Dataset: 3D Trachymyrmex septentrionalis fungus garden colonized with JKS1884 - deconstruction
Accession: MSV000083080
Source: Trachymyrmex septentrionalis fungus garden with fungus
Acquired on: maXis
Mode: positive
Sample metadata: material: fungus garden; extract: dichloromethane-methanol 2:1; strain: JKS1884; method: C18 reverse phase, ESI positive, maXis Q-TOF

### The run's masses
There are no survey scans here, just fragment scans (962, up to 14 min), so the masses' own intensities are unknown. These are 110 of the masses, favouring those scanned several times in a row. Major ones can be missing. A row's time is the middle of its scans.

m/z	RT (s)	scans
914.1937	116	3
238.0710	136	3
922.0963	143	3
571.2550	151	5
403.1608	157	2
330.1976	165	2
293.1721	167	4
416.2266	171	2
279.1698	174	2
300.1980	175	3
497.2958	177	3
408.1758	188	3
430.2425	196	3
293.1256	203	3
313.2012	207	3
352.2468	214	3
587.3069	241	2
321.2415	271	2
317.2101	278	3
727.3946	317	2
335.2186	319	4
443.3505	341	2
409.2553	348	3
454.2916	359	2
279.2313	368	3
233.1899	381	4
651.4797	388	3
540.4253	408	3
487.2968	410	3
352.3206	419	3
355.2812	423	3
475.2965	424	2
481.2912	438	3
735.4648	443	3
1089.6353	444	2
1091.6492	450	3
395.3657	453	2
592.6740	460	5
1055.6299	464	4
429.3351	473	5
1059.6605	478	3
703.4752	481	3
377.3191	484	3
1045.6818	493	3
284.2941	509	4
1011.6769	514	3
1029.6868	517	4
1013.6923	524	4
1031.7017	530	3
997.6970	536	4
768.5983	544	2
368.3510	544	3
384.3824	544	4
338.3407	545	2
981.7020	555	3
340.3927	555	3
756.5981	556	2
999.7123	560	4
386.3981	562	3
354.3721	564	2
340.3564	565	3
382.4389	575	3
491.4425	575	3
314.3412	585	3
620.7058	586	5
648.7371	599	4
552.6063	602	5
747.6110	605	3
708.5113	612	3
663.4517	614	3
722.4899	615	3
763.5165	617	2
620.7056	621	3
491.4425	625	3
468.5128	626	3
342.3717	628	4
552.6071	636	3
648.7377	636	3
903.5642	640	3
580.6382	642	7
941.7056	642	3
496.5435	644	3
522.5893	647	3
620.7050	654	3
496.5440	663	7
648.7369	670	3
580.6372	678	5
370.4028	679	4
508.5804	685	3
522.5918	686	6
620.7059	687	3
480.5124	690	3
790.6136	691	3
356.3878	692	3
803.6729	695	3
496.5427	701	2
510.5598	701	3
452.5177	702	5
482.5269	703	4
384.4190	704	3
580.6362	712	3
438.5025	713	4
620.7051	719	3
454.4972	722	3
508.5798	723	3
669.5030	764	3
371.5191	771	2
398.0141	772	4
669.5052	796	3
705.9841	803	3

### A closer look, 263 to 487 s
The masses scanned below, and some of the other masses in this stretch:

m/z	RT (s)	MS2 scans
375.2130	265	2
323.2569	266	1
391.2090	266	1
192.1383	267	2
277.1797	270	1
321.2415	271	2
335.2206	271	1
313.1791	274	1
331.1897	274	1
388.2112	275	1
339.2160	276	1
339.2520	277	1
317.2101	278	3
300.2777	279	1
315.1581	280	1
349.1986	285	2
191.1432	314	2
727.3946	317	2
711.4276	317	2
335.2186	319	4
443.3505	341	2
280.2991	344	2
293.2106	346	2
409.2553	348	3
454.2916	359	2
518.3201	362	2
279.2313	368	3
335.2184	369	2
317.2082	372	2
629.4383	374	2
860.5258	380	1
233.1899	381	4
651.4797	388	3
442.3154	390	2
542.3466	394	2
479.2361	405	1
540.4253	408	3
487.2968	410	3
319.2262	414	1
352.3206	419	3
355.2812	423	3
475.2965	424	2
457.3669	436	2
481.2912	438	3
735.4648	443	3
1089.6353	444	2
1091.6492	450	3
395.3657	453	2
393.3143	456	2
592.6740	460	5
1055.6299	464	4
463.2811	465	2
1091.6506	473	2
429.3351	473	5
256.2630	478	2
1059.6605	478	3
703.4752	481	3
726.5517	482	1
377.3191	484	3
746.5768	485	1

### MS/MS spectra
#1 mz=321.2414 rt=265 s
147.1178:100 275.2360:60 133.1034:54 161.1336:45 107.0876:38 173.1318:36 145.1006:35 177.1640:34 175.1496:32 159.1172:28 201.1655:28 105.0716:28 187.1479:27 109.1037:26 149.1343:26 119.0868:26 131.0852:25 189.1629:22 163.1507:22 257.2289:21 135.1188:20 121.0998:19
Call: Precursor loses CH2O2 to 275.2360. The ion is C20H33O3+. A better scan would help confirm this.

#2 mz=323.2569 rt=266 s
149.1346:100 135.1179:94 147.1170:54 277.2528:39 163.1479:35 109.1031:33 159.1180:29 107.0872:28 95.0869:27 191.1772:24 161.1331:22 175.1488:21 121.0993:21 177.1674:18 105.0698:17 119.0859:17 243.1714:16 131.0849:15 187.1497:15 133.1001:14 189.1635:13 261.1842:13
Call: Precursor loses CH2O2 to 277.2528. The ion is C20H35O3+.

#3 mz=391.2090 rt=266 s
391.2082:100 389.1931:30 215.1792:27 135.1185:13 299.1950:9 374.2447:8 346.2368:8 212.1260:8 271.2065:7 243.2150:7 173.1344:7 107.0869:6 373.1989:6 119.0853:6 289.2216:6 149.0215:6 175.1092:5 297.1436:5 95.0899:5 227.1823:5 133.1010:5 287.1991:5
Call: Precursor loses H2O to 373.1989. Best ion formula, uncertain: C20H32NaO6+.

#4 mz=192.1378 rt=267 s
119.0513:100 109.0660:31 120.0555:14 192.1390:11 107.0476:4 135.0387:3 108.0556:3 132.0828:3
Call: The ion is C12H18NO+. A better scan would help confirm this. Some main peaks are unassigned, so the spectrum may be mixed.

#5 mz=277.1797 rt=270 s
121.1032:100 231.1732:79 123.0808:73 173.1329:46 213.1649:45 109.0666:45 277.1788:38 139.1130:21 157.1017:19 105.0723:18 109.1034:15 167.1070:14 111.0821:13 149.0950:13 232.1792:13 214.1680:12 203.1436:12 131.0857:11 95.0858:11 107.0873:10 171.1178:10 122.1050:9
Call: Precursor loses CH2O2 + H2O to 213.1649. Fragments with one fitting formula: 173.1329 C13H17+, 167.1070 C10H15O2+, 157.1017 C12H13+, 131.0857 C10H11+, 123.0808 C8H11O+. Formula: undetermined. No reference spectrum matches.

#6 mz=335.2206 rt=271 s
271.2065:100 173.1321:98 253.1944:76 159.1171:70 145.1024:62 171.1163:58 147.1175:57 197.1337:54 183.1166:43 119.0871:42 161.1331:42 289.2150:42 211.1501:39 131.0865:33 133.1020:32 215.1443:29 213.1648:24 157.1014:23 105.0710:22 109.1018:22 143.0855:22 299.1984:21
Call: Precursor loses CH2O2 to 289.2150, CH2O2 + H2O to 271.2065. Likely formula C20H30O4 ([M+H]+, ion C20H31O4+).

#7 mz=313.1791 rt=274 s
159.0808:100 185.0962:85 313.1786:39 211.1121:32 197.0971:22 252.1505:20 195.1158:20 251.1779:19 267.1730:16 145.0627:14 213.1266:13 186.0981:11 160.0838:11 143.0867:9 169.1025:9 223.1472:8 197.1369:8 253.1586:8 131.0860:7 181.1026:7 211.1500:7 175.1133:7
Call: Likely formula C20H24O3 ([M+H]+, ion C20H25O3+). Likely class: Prenol lipids.
Ranked candidates:
C=C(C)c1ccc2c(c1)C(=O)CC1C(C)(C(=O)O)CCCC21C as [M+H]+ (in silico) 9%
15-Hydroxy-7-oxodehydroabietic acid, CC(C)(O)c1ccc2c(c1)C(=O)CC1C(C)(C(=O)O)CCCC21C as [M+H-H2O]+ 8%
not listed 83%

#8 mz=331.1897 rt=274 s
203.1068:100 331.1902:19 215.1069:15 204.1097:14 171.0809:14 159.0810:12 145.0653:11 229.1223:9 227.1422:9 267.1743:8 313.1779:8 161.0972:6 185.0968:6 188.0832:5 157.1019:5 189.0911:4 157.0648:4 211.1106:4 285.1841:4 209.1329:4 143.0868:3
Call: Tentatively 15-Hydroxy-7-oxodehydroabietic acid, CC(C)(O)c1ccc2c(c1)C(=O)CC1C(C)(C(=O)O)CCCC21C (C20H26O4, [M+H]+). Likely class: Prenol lipids.
Ranked candidates for C20H26O4 [M+H]+:
15-Hydroxy-7-oxodehydroabietic acid, CC(C)(O)c1ccc2c(c1)C(=O)CC1C(C)(C(=O)O)CCCC21C 60%
not listed 40%

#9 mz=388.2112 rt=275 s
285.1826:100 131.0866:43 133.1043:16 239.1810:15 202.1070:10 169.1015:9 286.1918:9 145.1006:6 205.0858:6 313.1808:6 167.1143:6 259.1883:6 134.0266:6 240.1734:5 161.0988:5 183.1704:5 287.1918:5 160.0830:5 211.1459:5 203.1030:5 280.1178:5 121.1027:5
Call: Likely formula C22H29NO5 ([M+H]+, ion C22H30NO5+).

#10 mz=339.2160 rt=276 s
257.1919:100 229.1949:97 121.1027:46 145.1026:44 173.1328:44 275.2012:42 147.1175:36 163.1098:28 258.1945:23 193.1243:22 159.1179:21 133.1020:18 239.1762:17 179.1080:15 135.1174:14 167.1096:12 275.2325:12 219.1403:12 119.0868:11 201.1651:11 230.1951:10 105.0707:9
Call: Precursor loses CH2O2 + H2O to 275.2012. The ion is C19H31O5+. A better scan would help confirm this.

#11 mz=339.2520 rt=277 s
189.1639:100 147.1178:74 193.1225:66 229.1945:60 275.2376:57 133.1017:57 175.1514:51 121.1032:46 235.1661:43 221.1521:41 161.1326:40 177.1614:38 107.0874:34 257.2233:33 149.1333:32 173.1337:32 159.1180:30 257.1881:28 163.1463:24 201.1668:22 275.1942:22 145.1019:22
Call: Precursor loses CH2O2 + H2O to 275.2376. The ion is C20H35O4+. This ion alone may not settle the call.

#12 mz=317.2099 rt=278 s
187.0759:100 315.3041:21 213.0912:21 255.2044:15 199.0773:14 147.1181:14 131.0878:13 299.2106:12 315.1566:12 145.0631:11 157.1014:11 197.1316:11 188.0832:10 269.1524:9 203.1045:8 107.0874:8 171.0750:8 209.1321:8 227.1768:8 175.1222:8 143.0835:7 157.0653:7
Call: The ion is C20H29O3+. A better scan would help confirm this.

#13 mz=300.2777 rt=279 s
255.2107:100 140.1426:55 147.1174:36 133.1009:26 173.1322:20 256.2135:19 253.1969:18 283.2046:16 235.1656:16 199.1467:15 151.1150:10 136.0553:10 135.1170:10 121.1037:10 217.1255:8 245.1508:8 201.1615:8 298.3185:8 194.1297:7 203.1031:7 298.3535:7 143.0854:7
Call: Formula: undetermined. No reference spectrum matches.

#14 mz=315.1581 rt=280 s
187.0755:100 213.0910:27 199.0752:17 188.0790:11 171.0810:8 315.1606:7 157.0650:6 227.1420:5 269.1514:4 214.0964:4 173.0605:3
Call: Tentatively CC(=O)c1ccc2c(c1)C(=O)CC1C(C)(C(=O)O)CCCC21C (C19H22O4, [M+H]+). Likely class: Prenol lipids.
Ranked candidates for C19H22O4 [M+H]+:
CC(=O)c1ccc2c(c1)C(=O)CC1C(C)(C(=O)O)CCCC21C 60%
not listed 40%

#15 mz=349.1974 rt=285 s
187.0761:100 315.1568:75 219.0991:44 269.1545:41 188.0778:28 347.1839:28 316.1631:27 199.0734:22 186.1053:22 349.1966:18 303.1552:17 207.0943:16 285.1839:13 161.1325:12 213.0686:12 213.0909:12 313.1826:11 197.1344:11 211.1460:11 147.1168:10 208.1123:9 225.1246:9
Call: Fragments with one fitting formula: 161.1325 C12H17+, 147.1168 C11H15+. Formula: undetermined. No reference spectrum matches.

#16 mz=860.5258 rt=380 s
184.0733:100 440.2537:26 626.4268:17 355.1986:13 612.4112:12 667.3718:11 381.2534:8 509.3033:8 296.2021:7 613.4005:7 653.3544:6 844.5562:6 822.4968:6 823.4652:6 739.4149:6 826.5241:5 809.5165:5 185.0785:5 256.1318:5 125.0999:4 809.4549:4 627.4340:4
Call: Best ion formula, uncertain: C44H79NO13P+.

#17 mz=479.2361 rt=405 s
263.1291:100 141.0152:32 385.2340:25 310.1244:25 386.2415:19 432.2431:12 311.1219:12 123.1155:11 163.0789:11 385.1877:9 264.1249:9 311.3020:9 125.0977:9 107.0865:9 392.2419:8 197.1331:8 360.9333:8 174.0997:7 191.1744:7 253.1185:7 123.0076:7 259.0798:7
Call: Likely formula C22H36N2O8 ([M+Na]+, ion C22H36N2NaO8+). A better scan would help confirm this.

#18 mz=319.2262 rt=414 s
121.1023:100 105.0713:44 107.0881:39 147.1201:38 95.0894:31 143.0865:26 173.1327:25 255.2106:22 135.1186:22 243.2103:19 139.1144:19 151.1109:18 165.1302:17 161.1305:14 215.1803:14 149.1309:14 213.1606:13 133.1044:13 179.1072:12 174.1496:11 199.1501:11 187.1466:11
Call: Precursor loses CH2O2 + H2O to 255.2106. The ion is C20H31O3+.

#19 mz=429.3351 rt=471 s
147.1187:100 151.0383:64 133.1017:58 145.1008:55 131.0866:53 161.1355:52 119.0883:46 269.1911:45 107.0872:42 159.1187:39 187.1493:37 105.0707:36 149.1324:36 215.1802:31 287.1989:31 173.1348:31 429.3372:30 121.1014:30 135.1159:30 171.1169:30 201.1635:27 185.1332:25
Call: The ion is C28H45O3+. A better scan would help confirm this.

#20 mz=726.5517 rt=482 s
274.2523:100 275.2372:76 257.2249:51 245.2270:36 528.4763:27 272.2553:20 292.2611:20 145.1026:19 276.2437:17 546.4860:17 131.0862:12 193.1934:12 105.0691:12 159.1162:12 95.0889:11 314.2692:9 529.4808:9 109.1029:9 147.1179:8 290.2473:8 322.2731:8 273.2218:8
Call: Likely formula C41H75NO9 ([M+H]+, ion C41H76NO9+).

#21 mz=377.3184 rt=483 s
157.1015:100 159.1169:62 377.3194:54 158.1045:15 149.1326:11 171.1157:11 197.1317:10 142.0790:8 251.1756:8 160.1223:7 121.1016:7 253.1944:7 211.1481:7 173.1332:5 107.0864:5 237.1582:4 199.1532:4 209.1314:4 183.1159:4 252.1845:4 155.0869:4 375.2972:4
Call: Best ion formula, uncertain: C28H41+.

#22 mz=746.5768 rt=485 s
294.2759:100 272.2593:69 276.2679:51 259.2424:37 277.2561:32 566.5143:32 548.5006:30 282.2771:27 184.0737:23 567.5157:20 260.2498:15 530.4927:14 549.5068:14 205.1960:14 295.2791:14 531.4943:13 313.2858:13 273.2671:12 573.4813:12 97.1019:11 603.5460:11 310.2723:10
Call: Precursor loses C6H12O6 to 566.5143. The ion is C41H80NO10+. Likely class: Sphingolipids.

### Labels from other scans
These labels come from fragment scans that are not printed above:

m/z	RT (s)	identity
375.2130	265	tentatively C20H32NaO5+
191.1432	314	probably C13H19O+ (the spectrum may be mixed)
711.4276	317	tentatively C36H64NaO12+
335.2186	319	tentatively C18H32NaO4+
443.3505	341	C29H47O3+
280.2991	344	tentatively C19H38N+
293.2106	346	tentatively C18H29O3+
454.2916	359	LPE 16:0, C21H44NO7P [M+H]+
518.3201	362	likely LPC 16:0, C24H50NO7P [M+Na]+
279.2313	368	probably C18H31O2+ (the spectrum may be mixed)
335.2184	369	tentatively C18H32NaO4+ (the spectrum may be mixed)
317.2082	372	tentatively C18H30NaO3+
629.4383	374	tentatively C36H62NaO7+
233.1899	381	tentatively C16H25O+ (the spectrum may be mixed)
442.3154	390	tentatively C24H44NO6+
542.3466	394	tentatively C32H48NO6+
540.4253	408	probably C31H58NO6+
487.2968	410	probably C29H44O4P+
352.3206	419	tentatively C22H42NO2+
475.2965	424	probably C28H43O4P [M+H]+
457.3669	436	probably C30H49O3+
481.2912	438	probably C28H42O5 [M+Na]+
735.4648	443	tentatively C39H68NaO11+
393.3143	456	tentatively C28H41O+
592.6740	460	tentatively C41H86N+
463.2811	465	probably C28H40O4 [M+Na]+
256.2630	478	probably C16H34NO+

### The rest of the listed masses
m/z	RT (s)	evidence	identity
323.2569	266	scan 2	C20H35O3+
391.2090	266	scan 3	tentatively C20H32NaO6+
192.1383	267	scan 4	probably C12H18NO+ (the spectrum may be mixed)
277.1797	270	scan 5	unknown
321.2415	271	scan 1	probably C20H33O3+
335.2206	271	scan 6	probably C20H30O4 [M+H]+
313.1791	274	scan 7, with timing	probably [M+H-H2O]+ of the molecule that gives 331.1897 (tentatively 15-Hydroxy-7-oxodehydroabietic acid)
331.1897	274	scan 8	tentatively 15-Hydroxy-7-oxodehydroabietic acid, C20H26O4 [M+H]+
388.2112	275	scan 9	probably C22H29NO5 [M+H]+
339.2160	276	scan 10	probably C19H31O5+
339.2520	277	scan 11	probably C20H35O4+
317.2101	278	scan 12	probably C20H29O3+
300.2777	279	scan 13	unknown
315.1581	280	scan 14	tentatively CC(=O)c1ccc2c(c1)C(=O)CC1C(C)(C(=O)O)CCCC21C, C19H22O4 [M+H]+
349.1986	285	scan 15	unknown
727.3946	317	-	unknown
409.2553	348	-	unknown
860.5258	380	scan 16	tentatively C44H79NO13P+
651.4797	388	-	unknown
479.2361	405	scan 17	probably C22H36N2O8 [M+Na]+
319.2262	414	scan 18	probably C20H31O3+
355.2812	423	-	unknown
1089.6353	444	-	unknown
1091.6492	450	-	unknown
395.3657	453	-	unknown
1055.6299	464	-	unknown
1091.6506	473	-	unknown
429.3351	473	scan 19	probably C28H45O3+
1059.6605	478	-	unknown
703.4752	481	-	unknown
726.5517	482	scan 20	probably C41H75NO9 [M+H]+
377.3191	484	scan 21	tentatively C28H41+
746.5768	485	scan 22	C41H80NO10+

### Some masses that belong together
- At 274 s, 2 masses probably come from one molecule, tentatively 15-Hydroxy-7-oxodehydroabietic acid (C20H26O4): 331.1897 [M+H]+ and 313.1791 [M+H-H2O]+.